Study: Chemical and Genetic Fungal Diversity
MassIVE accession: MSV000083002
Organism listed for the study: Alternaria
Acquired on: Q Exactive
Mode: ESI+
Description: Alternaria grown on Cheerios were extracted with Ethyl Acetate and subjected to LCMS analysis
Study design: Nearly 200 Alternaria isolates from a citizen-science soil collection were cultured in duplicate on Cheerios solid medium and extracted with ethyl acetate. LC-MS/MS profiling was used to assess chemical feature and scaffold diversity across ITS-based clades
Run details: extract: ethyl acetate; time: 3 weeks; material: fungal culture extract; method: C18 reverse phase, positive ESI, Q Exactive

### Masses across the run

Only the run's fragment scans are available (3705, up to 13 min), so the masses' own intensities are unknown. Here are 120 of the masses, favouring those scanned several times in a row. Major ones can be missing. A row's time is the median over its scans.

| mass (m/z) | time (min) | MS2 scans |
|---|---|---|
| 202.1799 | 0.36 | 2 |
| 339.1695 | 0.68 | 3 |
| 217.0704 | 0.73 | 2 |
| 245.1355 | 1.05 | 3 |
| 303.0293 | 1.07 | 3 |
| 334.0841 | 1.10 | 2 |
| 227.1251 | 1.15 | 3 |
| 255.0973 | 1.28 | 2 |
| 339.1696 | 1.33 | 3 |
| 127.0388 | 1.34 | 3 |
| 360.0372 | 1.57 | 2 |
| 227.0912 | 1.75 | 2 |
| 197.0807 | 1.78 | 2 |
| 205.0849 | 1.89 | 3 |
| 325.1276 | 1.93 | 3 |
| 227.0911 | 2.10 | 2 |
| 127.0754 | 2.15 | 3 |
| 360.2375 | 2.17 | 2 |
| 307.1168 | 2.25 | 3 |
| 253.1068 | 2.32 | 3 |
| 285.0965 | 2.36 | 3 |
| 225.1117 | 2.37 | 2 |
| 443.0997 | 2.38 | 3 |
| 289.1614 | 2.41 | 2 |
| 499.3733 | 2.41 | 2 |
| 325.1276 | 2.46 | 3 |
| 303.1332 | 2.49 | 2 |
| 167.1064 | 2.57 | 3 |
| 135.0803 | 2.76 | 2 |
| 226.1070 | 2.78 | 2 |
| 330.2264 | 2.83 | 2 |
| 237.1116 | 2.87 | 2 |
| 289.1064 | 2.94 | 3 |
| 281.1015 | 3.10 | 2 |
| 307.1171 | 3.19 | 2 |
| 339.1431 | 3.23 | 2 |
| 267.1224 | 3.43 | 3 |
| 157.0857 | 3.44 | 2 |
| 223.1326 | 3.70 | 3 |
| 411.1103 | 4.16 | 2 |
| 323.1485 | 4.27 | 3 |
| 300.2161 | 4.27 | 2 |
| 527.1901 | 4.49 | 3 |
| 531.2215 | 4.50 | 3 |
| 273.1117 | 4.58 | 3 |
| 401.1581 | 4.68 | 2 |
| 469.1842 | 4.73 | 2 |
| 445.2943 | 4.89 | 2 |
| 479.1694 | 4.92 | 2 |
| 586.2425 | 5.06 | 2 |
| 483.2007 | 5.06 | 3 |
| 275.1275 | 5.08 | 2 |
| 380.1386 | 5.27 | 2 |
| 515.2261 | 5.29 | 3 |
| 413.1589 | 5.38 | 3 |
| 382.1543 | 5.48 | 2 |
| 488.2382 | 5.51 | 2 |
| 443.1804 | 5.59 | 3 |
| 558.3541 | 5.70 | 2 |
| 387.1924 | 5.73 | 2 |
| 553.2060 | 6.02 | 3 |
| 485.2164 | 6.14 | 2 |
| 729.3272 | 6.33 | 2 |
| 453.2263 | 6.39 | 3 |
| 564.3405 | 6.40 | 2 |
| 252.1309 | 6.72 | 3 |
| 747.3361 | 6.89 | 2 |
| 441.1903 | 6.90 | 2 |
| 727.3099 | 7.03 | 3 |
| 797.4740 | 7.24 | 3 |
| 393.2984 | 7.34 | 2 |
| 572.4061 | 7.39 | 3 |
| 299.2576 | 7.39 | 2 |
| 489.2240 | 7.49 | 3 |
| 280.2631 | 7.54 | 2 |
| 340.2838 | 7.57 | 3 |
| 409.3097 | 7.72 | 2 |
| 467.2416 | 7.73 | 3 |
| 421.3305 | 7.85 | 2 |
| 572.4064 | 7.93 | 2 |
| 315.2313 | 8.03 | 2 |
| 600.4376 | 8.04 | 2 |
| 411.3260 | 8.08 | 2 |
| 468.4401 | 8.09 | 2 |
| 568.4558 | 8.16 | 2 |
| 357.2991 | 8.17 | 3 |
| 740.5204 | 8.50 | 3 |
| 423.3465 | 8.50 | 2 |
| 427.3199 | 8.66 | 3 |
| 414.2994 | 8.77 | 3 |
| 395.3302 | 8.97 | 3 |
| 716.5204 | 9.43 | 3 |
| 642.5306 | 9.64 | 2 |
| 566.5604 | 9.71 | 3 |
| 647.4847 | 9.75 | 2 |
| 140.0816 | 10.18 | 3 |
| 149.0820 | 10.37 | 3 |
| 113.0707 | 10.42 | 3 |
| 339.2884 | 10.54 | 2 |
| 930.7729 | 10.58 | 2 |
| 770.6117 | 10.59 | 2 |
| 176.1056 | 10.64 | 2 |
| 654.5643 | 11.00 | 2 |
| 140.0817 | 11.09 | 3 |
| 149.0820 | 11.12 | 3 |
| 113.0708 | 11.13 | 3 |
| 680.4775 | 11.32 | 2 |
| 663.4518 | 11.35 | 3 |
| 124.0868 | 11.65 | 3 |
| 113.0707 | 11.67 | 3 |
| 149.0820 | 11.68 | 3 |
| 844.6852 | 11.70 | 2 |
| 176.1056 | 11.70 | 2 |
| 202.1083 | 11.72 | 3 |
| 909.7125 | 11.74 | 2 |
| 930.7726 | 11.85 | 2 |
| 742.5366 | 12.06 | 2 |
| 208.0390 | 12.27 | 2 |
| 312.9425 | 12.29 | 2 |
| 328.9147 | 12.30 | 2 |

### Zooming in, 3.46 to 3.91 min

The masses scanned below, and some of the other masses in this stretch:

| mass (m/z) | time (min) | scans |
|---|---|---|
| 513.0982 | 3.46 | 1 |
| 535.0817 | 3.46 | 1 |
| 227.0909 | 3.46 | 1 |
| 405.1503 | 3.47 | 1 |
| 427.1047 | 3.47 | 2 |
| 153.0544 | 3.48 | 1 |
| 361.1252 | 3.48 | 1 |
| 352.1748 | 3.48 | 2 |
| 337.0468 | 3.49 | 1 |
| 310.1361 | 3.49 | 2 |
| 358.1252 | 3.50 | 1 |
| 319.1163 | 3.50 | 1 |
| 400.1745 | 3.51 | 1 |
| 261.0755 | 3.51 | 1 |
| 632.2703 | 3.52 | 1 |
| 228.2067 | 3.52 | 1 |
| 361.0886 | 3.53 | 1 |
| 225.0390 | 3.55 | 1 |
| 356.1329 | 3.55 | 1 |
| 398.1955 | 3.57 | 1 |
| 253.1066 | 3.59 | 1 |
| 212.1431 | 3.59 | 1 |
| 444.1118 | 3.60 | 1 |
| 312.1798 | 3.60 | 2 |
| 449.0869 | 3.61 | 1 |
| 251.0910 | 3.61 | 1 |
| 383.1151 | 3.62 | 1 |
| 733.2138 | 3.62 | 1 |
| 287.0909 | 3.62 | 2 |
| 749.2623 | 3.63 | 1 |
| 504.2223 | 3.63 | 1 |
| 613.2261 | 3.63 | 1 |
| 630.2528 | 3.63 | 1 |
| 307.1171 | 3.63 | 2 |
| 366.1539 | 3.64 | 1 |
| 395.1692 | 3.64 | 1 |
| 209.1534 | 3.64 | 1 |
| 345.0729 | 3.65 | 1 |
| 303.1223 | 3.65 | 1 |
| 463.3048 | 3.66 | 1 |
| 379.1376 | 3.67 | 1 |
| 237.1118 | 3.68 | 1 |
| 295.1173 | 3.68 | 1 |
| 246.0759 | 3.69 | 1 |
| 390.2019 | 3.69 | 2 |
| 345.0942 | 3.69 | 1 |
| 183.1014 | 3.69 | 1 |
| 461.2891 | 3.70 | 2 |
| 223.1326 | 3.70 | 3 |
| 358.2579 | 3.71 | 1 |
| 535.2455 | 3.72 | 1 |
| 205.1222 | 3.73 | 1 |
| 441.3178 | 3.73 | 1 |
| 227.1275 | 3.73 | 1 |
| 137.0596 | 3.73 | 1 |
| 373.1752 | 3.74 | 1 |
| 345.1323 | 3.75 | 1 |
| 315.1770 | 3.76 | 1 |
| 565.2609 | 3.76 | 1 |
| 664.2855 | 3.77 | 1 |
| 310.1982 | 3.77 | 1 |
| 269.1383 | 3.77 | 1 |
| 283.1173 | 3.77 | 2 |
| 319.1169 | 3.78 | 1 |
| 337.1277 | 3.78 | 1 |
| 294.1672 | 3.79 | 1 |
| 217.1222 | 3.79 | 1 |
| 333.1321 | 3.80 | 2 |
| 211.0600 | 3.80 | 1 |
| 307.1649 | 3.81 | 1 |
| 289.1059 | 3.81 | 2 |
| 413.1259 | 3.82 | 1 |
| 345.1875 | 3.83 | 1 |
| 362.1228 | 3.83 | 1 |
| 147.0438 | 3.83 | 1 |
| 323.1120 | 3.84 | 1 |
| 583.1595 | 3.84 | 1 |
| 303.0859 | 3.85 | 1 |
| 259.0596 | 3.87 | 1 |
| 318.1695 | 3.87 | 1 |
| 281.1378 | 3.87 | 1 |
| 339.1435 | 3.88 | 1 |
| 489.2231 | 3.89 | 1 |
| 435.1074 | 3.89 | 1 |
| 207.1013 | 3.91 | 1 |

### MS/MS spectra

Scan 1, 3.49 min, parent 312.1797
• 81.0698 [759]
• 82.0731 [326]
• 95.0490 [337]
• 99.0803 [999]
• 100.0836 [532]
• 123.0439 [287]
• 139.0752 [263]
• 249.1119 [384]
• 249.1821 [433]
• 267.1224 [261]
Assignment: Likely formula C16H22O5 ([M+NH4]+, ion C16H26NO5+). Estimated probability 0.90.
Peaks: 81.0698 = C6H9+; 95.0490 = C6H7O+; 99.0803 = C6H11O+; 123.0439 = C7H7O2+; 139.0752 = C8H11O2+; 249.1119 = C14H17O4+; 267.1224 = C14H19O5+

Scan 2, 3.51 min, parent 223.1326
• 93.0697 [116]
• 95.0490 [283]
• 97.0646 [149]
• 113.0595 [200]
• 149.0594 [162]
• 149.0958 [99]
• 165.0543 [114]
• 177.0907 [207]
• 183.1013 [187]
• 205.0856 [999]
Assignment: Likely formula C13H18O3 ([M+H]+, ion C13H19O3+). Estimated probability 0.72.
Peaks: 93.0697 = C7H9+; 95.0490 = C6H7O+; 97.0646 = C6H9O+; 113.0595 = C6H9O2+; 149.0594 = C9H9O2+; 149.0958 = C10H13O+; 165.0543 = C9H9O3+; 177.0907 = C11H13O2+; 183.1013 = C10H15O3+

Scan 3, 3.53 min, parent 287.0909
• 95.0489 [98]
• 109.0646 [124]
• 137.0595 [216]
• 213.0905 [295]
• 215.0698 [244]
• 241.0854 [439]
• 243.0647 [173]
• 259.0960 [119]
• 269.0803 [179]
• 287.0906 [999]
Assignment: Composition C16H15O5+; not identified further. Estimated probability 1.00.
Structure candidates for C16H16O6 [M+H-H2O]+, most likely first: Coryoctalactone E, CC(O)CC=CC1=CC(=O)c2c(O)cc(O)cc2CC(=O)O1, p=0.10; something else, p=0.90
Peaks: 95.0489 = C6H7O+; 109.0646 = C7H9O+; 137.0595 = C8H9O2+; 213.0905 = C14H13O2+; 215.0698 = C13H11O3+; 241.0854 = C15H13O3+; 243.0647 = C14H11O4+; 259.0960 = C15H15O4+; 269.0803 = C16H13O4+; 287.0906 = C16H15O5+ (precursor)

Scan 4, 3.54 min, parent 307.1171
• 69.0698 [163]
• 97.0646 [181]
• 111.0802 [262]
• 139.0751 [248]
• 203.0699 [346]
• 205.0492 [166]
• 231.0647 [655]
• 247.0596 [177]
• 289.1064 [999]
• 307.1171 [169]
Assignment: Composition C16H19O6+; not identified further. Estimated probability 1.00.
Peaks: 69.0698 = C5H9+; 97.0646 = C6H9O+; 111.0802 = C7H11O+; 139.0751 = C8H11O2+; 203.0699 = C12H11O3+; 205.0492 = C11H9O4+; 231.0647 = C13H11O4+; 247.0596 = C13H11O5+; 289.1064 = C16H17O5+; 307.1171 = C16H19O6+ (precursor)

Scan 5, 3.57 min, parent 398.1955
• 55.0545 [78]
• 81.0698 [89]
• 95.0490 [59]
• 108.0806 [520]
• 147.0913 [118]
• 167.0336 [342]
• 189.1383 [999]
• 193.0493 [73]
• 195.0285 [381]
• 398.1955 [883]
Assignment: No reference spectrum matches. No confident formula. Fragments with one fitting formula: 147.0913 C9H11N2+, 108.0806 C7H10N+, 95.0490 C6H7O+, 81.0698 C6H9+, 55.0545 C4H7+.

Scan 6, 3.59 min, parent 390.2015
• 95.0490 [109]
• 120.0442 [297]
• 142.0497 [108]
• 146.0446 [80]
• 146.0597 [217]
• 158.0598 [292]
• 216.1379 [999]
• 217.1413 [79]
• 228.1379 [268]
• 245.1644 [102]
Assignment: Likely formula C20H27N3O5 ([M+H]+, ion C20H28N3O5+). Estimated probability 0.93. Likely class: Carboxylic acids and derivatives.
Peaks: 95.0490 = C6H7O+; 120.0442 = C7H6NO+; 142.0497 = C6H8NO3+; 146.0446 = C5H8NO4+; 146.0597 = C9H8NO+; 158.0598 = C10H8NO+; 216.1379 = C14H18NO+; 228.1379 = C15H18NO+; 245.1644 = C15H21N2O+

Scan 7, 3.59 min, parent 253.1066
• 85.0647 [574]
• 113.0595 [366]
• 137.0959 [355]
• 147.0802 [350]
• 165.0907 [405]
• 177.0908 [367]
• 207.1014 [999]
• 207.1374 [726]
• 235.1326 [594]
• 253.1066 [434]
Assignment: Likely formula C13H16O5 ([M+H]+, ion C13H17O5+). Estimated probability 0.96.
Peaks: 85.0647 = C5H9O+; 113.0595 = C6H9O2+; 137.0959 = C9H13O+; 147.0802 = C10H11O+; 165.0907 = C10H13O2+; 177.0908 = C11H13O2+; 207.1014 = C12H15O3+; 253.1066 = C13H17O5+ (precursor)

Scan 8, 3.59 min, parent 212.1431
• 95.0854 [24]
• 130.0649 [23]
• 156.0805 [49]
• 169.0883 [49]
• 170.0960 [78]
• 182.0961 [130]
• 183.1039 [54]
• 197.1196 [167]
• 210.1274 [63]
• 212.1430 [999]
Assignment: Composition C15H18N+; not identified further. Estimated probability 1.00.
Peaks: 95.0854 = C7H11+; 130.0649 = C9H8N+; 156.0805 = C11H10N+; 169.0883 = C12H11N+•; 170.0960 = C12H12N+; 182.0961 = C13H12N+; 183.1039 = C13H13N+•; 197.1196 = C14H15N+•; 212.1430 = C15H18N+ (precursor)

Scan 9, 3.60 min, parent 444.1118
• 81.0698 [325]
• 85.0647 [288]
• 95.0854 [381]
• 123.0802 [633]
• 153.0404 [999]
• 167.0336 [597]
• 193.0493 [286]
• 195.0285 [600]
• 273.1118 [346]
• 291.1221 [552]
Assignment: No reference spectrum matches. No confident formula. Fragments with one fitting formula: 123.0802 C8H11O+, 95.0854 C7H11+, 85.0647 C5H9O+, 81.0698 C6H9+.

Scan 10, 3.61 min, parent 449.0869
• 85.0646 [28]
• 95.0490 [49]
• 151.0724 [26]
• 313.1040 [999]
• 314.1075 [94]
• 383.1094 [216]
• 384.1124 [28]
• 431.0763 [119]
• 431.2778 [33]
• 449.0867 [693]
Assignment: [M+Na]+ of C19H22O9S; best candidate, uncertain: Cyclosulfoxicurvularin, CC1CCCC2C(C(=O)c3c(O)cc(O)cc3CC(=O)O1)C(O)(C(=O)O)C[S+]2[O-]. Estimated probability 0.65.
Structure candidates for C19H22O9S [M+Na]+, most likely first: Cyclosulfoxicurvularin, CC1CCCC2C(C(=O)c3c(O)cc(O)cc3CC(=O)O1)C(O)(C(=O)O)C[S+]2[O-], p=0.65; CC1CCCC(S(=O)CC(=O)C(=O)O)CC(=O)c2c(O)cc(O)cc2CC(=O)O1 (in silico), p=0.03; something else, p=0.32
Peaks: 95.0490 = C6H7O+; 313.1040 = C16H18NaO5+; 383.1094 = C19H20NaO7+; 431.0763 = C19H20NaO8S+; 449.0867 = C19H22NaO9S+ (precursor)

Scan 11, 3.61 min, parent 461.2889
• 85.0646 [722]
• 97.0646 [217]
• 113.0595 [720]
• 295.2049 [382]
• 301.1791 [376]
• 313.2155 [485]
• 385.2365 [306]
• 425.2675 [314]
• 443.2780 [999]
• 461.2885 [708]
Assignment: Composition C27H41O6+; not identified further. Estimated probability 1.00.
Peaks: 85.0646 = C5H9O+; 97.0646 = C6H9O+; 113.0595 = C6H9O2+; 295.2049 = C21H27O+; 301.1791 = C19H25O3+; 313.2155 = C21H29O2+; 385.2365 = C24H33O4+; 425.2675 = C27H37O4+; 443.2780 = C27H39O5+; 461.2885 = C27H41O6+ (precursor)

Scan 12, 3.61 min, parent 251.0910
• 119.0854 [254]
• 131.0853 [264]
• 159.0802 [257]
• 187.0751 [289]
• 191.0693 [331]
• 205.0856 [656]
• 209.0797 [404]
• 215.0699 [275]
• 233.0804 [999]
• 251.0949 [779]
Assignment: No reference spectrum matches. No confident formula. Losses from the precursor: H2O to 233.0804, C2H2O to 209.0797, CH2O2 to 205.0856, C2H4O2 to 191.0693. Fragments with one fitting formula: 131.0853 C10H11+, 119.0854 C9H11+.

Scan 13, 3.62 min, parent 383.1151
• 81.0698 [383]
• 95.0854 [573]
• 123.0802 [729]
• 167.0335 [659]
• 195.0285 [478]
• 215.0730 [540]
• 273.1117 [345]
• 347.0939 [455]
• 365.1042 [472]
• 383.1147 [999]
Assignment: Likely formula C18H22O7S ([M+H]+, ion C18H23O7S+). Estimated probability 0.96. Likely class: Macrolides and analogues.
Structure candidates for C18H22O7S [M+H]+, most likely first: CC1CCCC(SCC(=O)O)CC(=O)c2c(O)cc(O)cc2CC(=O)O1 (in silico), p=0.09; CC1CC(C)OC(=O)c2c(O)cc(O)cc2CSCC(=O)C(=O)C(O)C1, p=0.04; something else, p=0.87
Peaks: 81.0698 = C6H9+; 95.0854 = C7H11+; 123.0802 = C8H11O+; 167.0335 = C8H7O4+; 195.0285 = C9H7O5+; 215.0730 = C10H15O3S+; 273.1117 = C16H17O4+; 347.0939 = C18H19O5S+; 365.1042 = C18H21O6S+; 383.1147 = C18H23O7S+ (precursor)

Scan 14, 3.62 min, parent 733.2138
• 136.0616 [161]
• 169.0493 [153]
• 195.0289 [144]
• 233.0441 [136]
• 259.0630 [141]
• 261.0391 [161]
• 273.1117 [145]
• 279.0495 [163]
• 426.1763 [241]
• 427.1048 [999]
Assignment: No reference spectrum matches. No confident formula. Fragments with one fitting formula: 169.0493 C8H9O4+, 136.0616 C5H6N5+. Possible markers: 136.0616 (protonated adenine).

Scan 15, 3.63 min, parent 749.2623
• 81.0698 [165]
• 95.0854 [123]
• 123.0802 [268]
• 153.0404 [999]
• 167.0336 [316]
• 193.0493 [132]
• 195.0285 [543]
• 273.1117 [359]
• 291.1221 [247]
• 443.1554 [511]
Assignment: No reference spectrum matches. No confident formula. Fragments with one fitting formula: 123.0802 C8H11O+, 95.0854 C7H11+, 81.0698 C6H9+.

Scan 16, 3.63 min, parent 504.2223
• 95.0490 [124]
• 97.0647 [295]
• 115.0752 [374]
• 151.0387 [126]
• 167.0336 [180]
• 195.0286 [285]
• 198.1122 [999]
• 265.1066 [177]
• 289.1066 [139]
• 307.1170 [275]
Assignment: Composition C26H34NO9+; not identified further. Estimated probability 0.95.
Peaks: 95.0490 = C6H7O+; 97.0647 = C6H9O+; 115.0752 = C6H11O2+; 151.0387 = C8H7O3+; 167.0336 = C8H7O4+; 195.0286 = C9H7O5+; 198.1122 = C10H16NO3+; 265.1066 = C14H17O5+; 289.1066 = C16H17O5+; 307.1170 = C16H19O6+

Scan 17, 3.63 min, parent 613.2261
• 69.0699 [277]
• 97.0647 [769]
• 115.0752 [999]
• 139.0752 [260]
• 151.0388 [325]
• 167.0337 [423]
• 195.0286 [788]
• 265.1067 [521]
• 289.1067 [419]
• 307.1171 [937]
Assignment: Composition C32H37O12+; not identified further. Estimated probability 0.98.
Peaks: 69.0699 = C5H9+; 97.0647 = C6H9O+; 115.0752 = C6H11O2+; 139.0752 = C8H11O2+; 151.0388 = C8H7O3+; 167.0337 = C8H7O4+; 195.0286 = C9H7O5+; 265.1067 = C14H17O5+; 289.1067 = C16H17O5+; 307.1171 = C16H19O6+

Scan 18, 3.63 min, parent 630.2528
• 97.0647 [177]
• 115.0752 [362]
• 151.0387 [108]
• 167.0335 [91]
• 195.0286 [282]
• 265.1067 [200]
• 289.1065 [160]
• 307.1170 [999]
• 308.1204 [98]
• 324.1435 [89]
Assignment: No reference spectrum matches. Candidate ion formulas, none certain: C32H40NO12+ 0.52. Under C32H40NO12+: assigned ions: 324.1435 C16H22NO6+, 307.1170 C16H19O6+, 289.1065 C16H17O5+, 265.1067 C14H17O5+, 195.0286 C9H7O5+, 167.0335 C8H7O4+, 151.0387 C8H7O3+, 115.0752 C6H11O2+, 97.0647 C6H9O+.

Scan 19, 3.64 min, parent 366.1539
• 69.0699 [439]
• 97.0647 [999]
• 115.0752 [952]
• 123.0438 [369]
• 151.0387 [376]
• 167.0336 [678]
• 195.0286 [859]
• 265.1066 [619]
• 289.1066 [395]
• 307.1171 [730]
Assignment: Composition C18H24NO7+; not identified further. Estimated probability 1.00.
Peaks: 69.0699 = C5H9+; 97.0647 = C6H9O+; 115.0752 = C6H11O2+; 123.0438 = C7H7O2+; 151.0387 = C8H7O3+; 167.0336 = C8H7O4+; 195.0286 = C9H7O5+; 265.1066 = C14H17O5+; 289.1066 = C16H17O5+; 307.1171 = C16H19O6+

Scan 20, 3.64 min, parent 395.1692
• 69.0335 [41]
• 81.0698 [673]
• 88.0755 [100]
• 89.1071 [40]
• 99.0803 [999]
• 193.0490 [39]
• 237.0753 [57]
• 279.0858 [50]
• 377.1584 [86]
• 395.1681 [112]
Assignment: Tentative composition C20H27O8+. Estimated probability 0.86.
Peaks: 69.0335 = C4H5O+; 81.0698 = C6H9+; 99.0803 = C6H11O+; 237.0753 = C12H13O5+; 279.0858 = C14H15O6+; 377.1584 = C20H25O7+; 395.1681 = C20H27O8+ (precursor)

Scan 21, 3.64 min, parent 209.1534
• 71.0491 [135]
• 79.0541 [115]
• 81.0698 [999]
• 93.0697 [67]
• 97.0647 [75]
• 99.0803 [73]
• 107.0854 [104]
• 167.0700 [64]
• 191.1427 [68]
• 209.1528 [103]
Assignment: Composition C13H21O2+; not identified further. Estimated probability 1.00.
Peaks: 71.0491 = C4H7O+; 79.0541 = C6H7+; 81.0698 = C6H9+; 93.0697 = C7H9+; 97.0647 = C6H9O+; 99.0803 = C6H11O+; 107.0854 = C8H11+; 191.1427 = C13H19O+; 209.1528 = C13H21O2+ (precursor)

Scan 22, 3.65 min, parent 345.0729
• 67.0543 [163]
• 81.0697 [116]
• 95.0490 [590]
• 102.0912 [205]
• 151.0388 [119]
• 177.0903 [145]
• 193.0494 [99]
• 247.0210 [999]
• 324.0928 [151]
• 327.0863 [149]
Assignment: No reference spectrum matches. No confident formula. Fragments with one fitting formula: 102.0912 C5H12NO+, 95.0490 C6H7O+, 81.0697 C6H9+, 67.0543 C5H7+.

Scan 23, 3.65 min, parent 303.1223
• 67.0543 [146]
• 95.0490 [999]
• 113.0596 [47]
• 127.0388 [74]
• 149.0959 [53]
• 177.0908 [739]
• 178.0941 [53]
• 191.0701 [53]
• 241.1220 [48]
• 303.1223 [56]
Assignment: Composition C17H19O5+; not identified further. Estimated probability 1.00.
Peaks: 67.0543 = C5H7+; 95.0490 = C6H7O+; 113.0596 = C6H9O2+; 127.0388 = C6H7O3+; 149.0959 = C10H13O+; 177.0908 = C11H13O2+; 191.0701 = C11H11O3+; 241.1220 = C16H17O2+; 303.1223 = C17H19O5+ (precursor)

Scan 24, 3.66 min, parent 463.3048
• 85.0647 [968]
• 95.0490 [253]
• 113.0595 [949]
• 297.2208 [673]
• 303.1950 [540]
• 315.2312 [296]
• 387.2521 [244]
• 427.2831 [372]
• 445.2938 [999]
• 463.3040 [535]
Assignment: Composition C27H43O6+; not identified further. Estimated probability 1.00.
Peaks: 85.0647 = C5H9O+; 95.0490 = C6H7O+; 113.0595 = C6H9O2+; 297.2208 = C21H29O+; 303.1950 = C19H27O3+; 315.2312 = C21H31O2+; 387.2521 = C24H35O4+; 427.2831 = C27H39O4+; 445.2938 = C27H41O5+; 463.3040 = C27H43O6+ (precursor)

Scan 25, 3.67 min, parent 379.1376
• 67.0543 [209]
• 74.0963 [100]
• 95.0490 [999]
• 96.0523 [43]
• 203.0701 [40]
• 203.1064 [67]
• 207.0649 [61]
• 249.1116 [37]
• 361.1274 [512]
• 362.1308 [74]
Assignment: Composition C19H23O8+; not identified further. Estimated probability 1.00.
Peaks: 67.0543 = C5H7+; 95.0490 = C6H7O+; 203.0701 = C12H11O3+; 203.1064 = C13H15O2+; 207.0649 = C11H11O4+; 361.1274 = C19H21O7+

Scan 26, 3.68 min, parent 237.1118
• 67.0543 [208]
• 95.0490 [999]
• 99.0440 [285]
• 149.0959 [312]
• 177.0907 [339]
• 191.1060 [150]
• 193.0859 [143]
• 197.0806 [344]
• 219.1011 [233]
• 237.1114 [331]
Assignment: Composition C13H17O4+; not identified further. May be an in-source fragment. Estimated probability 1.00.
Peaks: 67.0543 = C5H7+; 95.0490 = C6H7O+; 99.0440 = C5H7O2+; 149.0959 = C10H13O+; 177.0907 = C11H13O2+; 191.1060 = C12H15O2+; 193.0859 = C11H13O3+; 197.0806 = C10H13O4+; 219.1011 = C13H15O3+; 237.1114 = C13H17O4+ (precursor)

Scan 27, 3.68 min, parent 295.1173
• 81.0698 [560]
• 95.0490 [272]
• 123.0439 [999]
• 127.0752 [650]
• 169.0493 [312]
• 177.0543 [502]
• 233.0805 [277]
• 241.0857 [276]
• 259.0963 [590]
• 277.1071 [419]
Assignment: Likely formula C15H18O6 ([M+H]+, ion C15H19O6+). Estimated probability 0.99.
Peaks: 81.0698 = C6H9+; 95.0490 = C6H7O+; 123.0439 = C7H7O2+; 127.0752 = C7H11O2+; 169.0493 = C8H9O4+; 177.0543 = C10H9O3+; 233.0805 = C13H13O4+; 241.0857 = C15H13O3+; 259.0963 = C15H15O4+; 277.1071 = C15H17O5+

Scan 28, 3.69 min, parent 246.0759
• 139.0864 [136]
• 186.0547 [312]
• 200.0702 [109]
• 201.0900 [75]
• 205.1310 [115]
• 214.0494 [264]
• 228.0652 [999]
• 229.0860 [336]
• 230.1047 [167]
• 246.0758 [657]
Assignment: Composition C13H12NO4+; not identified further. Estimated probability 0.92.
Peaks: 186.0547 = C11H8NO2+; 200.0702 = C12H10NO2+; 214.0494 = C12H8NO3+; 228.0652 = C13H10NO3+; 246.0758 = C13H12NO4+ (precursor)

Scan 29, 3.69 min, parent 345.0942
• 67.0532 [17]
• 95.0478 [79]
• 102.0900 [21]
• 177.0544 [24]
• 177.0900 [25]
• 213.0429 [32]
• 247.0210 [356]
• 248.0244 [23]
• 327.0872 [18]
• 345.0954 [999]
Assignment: Tentative composition C16H18NaO7+. Another ion of the same compound would help confirm this. Estimated probability 0.89.
Peaks: 67.0532 = C5H7+; 177.0544 = C10H9O3+; 177.0900 = C11H13O2+; 247.0210 = C10H8NaO6+; 345.0954 = C16H18NaO7+ (precursor)

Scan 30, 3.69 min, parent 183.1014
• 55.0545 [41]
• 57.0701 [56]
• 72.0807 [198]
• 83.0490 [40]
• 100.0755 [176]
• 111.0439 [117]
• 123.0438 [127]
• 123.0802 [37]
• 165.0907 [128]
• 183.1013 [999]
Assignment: Composition C10H15O3+; not identified further. Estimated probability 0.98.
Peaks: 55.0545 = C4H7+; 57.0701 = C4H9+; 83.0490 = C5H7O+; 111.0439 = C6H7O2+; 123.0438 = C7H7O2+; 123.0802 = C8H11O+; 165.0907 = C10H13O2+; 183.1013 = C10H15O3+ (precursor)

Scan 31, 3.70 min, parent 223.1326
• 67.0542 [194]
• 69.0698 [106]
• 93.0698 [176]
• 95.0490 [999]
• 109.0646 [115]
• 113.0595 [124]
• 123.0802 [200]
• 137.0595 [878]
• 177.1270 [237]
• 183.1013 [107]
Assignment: Composition C13H19O3+; not identified further. Estimated probability 1.00.
Peaks: 67.0542 = C5H7+; 69.0698 = C5H9+; 93.0698 = C7H9+; 95.0490 = C6H7O+; 109.0646 = C7H9O+; 113.0595 = C6H9O2+; 123.0802 = C8H11O+; 137.0595 = C8H9O2+; 177.1270 = C12H17O+; 183.1013 = C10H15O3+

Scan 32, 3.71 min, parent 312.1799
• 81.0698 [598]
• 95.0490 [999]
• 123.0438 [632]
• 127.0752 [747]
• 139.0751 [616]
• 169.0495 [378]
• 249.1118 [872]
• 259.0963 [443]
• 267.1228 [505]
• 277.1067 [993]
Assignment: Likely formula C16H22O5 ([M+NH4]+, ion C16H26NO5+). Estimated probability 0.99.
Peaks: 81.0698 = C6H9+; 95.0490 = C6H7O+; 123.0438 = C7H7O2+; 127.0752 = C7H11O2+; 139.0751 = C8H11O2+; 169.0495 = C8H9O4+; 249.1118 = C14H17O4+; 267.1228 = C14H19O5+

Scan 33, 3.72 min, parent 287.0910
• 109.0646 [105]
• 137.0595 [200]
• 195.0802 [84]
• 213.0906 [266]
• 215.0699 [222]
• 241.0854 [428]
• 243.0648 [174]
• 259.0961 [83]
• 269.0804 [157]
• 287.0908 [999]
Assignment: Composition C16H15O5+; not identified further. Estimated probability 1.00.
Structure candidates for C16H16O6 [M+H-H2O]+, most likely first: Coryoctalactone E, CC(O)CC=CC1=CC(=O)c2c(O)cc(O)cc2CC(=O)O1, p=0.10; something else, p=0.90
Peaks: 109.0646 = C7H9O+; 137.0595 = C8H9O2+; 195.0802 = C14H11O+; 213.0906 = C14H13O2+; 215.0699 = C13H11O3+; 241.0854 = C15H13O3+; 243.0648 = C14H11O4+; 259.0961 = C15H15O4+; 269.0804 = C16H13O4+; 287.0908 = C16H15O5+ (precursor)

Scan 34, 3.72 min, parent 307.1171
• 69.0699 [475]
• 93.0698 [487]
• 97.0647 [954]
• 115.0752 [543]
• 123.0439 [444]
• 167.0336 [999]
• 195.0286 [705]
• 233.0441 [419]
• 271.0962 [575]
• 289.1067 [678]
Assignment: Composition C16H19O6+; not identified further. Estimated probability 1.00.
Peaks: 69.0699 = C5H9+; 93.0698 = C7H9+; 97.0647 = C6H9O+; 115.0752 = C6H11O2+; 123.0439 = C7H7O2+; 167.0336 = C8H7O4+; 195.0286 = C9H7O5+; 233.0441 = C12H9O5+; 271.0962 = C16H15O4+; 289.1067 = C16H17O5+

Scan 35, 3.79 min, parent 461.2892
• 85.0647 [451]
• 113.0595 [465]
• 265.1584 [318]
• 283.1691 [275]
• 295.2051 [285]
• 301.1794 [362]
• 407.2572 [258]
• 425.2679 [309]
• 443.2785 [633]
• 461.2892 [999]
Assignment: Composition C27H41O6+; not identified further. Estimated probability 1.00. Likely class: Steroids and steroid derivatives.
Peaks: 85.0647 = C5H9O+; 113.0595 = C6H9O2+; 283.1691 = C19H23O2+; 295.2051 = C21H27O+; 301.1794 = C19H25O3+; 407.2572 = C27H35O3+; 425.2679 = C27H37O4+; 443.2785 = C27H39O5+; 461.2892 = C27H41O6+ (precursor)

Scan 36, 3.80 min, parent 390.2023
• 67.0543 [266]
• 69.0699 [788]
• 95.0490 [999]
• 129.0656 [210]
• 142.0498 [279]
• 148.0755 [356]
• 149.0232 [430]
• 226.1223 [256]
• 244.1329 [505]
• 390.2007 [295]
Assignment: Tentative composition C20H28N3O5+. Estimated probability 0.58.
Structure candidates for C20H27N3O5 [M+H]+, most likely first: Solitumidine D, C=CC(C)(C)C(=O)Nc1ccccc1C(=O)CCNC(=O)CCC(N)C(=O)O, p=0.20; something else, p=0.80
Peaks: 67.0543 = C5H7+; 69.0699 = C5H9+; 95.0490 = C6H7O+; 129.0656 = C5H9N2O2+; 142.0498 = C6H8NO3+; 148.0755 = C9H10NO+; 149.0232 = C8H5O3+; 226.1223 = C15H16NO+; 244.1329 = C15H18NO2+; 390.2007 = C20H28N3O5+ (precursor)

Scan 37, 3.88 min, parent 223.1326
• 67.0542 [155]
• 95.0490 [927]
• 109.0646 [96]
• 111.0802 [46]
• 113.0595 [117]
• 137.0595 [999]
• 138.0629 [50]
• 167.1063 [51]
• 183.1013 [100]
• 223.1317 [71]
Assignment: Composition C13H19O3+; not identified further. Estimated probability 1.00.
Peaks: 67.0542 = C5H7+; 95.0490 = C6H7O+; 109.0646 = C7H9O+; 111.0802 = C7H11O+; 113.0595 = C6H9O2+; 137.0595 = C8H9O2+; 167.1063 = C10H15O2+; 183.1013 = C10H15O3+; 223.1317 = C13H19O3+ (precursor)

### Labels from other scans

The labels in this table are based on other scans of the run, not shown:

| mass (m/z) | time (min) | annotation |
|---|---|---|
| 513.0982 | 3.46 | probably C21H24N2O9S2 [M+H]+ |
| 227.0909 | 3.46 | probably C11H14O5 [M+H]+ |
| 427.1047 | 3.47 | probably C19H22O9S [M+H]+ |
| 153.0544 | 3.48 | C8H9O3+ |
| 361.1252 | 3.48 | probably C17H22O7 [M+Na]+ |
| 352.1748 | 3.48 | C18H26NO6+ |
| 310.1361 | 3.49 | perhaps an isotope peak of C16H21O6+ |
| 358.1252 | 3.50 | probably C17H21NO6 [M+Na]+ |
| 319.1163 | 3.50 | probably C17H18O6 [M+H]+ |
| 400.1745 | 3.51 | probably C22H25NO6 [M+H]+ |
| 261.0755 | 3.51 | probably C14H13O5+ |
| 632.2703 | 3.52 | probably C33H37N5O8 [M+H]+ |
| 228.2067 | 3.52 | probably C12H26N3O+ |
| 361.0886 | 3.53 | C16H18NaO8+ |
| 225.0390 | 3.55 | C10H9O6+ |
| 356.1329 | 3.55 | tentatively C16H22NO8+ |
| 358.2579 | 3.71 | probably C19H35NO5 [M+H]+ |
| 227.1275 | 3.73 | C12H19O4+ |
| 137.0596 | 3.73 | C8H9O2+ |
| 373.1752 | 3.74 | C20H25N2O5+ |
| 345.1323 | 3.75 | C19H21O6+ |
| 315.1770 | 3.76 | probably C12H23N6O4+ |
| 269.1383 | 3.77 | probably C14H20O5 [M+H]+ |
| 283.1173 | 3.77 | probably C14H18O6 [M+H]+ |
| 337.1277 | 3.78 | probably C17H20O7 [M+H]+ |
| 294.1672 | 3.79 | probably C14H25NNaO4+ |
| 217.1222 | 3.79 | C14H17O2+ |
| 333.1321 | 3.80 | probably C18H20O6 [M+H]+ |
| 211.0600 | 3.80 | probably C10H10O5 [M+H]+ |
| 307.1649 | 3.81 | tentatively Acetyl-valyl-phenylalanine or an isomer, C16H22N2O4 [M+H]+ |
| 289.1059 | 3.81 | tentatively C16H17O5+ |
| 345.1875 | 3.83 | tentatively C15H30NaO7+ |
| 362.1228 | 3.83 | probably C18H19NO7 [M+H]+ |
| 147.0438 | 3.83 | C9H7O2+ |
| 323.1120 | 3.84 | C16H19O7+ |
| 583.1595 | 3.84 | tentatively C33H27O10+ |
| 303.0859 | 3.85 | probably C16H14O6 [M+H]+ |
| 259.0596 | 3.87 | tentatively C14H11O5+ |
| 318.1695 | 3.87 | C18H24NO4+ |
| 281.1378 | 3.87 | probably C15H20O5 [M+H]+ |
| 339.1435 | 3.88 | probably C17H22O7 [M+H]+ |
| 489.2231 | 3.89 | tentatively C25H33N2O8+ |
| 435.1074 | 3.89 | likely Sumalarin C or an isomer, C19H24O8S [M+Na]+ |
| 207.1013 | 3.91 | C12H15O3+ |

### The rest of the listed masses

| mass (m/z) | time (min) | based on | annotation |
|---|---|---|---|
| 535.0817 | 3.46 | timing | probably [M+Na]+ of the molecule that gives 513.0982 (C21H24N2O9S2) |
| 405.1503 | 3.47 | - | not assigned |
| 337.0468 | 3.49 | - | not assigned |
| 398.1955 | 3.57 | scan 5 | not assigned |
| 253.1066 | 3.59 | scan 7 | probably C13H16O5 [M+H]+ |
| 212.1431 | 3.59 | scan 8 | C15H18N+ |
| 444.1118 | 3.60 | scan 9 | not assigned |
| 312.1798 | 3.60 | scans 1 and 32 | probably C16H22O5 [M+NH4]+ |
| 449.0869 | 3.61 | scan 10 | tentatively Cyclosulfoxicurvularin, C19H22O9S [M+Na]+ |
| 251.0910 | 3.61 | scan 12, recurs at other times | not assigned (perhaps background, or a peak's tail) |
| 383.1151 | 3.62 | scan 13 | probably C18H22O7S [M+H]+ |
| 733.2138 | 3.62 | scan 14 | not assigned |
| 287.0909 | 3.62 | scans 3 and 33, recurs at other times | C16H15O5+ (perhaps background, or a peak's tail) |
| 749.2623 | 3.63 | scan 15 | not assigned |
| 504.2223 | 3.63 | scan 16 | C26H34NO9+ |
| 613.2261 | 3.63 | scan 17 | C32H37O12+ |
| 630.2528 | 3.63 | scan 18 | not assigned |
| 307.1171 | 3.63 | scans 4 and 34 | C16H19O6+ |
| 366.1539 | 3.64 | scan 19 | C18H24NO7+ |
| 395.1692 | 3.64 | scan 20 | tentatively C20H27O8+ |
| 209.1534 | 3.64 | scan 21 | C13H21O2+ |
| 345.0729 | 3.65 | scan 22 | not assigned |
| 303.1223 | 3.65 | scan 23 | C17H19O5+ |
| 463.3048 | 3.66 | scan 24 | C27H43O6+ |
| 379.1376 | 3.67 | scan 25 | C19H23O8+ |
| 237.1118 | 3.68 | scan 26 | C13H17O4+ |
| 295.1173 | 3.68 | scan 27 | probably C15H18O6 [M+H]+ |
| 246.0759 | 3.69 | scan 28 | C13H12NO4+ |
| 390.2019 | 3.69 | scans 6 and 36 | probably C20H27N3O5 [M+H]+ |
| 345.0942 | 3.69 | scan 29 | tentatively C16H18NaO7+ |
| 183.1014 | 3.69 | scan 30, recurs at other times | C10H15O3+ (perhaps background, or a peak's tail) |
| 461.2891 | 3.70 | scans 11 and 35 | C27H41O6+ |
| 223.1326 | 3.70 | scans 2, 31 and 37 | probably C13H18O3 [M+H]+ |
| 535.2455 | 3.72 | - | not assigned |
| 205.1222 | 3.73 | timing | probably [M+H-H2O]+ of the molecule that gives 223.1326 (C13H18O3) |
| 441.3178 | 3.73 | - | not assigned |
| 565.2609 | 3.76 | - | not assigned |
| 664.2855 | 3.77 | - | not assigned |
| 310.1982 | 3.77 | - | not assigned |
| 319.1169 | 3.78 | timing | probably [M+H-H2O]+ of the molecule that gives 337.1277 (C17H20O7) |
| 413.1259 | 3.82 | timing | probably [M+H]+ of the molecule that gives 435.1074 (likely Sumalarin C or an isomer) |

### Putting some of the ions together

- At 3.46 min, 2 masses probably come from one molecule, C21H24N2O9S2: 513.0982 [M+H]+ and 535.0817 [M+Na]+.
- At 3.70 min, 2 masses probably come from one molecule, C13H18O3: 223.1326 [M+H]+ and 205.1222 [M+H-H2O]+.
- At 3.78 min, 2 masses probably come from one molecule, C17H20O7: 337.1277 [M+H]+ and 319.1169 [M+H-H2O]+.
- At 3.89 min, 2 masses probably come from one molecule, likely Sumalarin C or an isomer (C19H24O8S): 435.1074 [M+Na]+ and 413.1259 [M+H]+.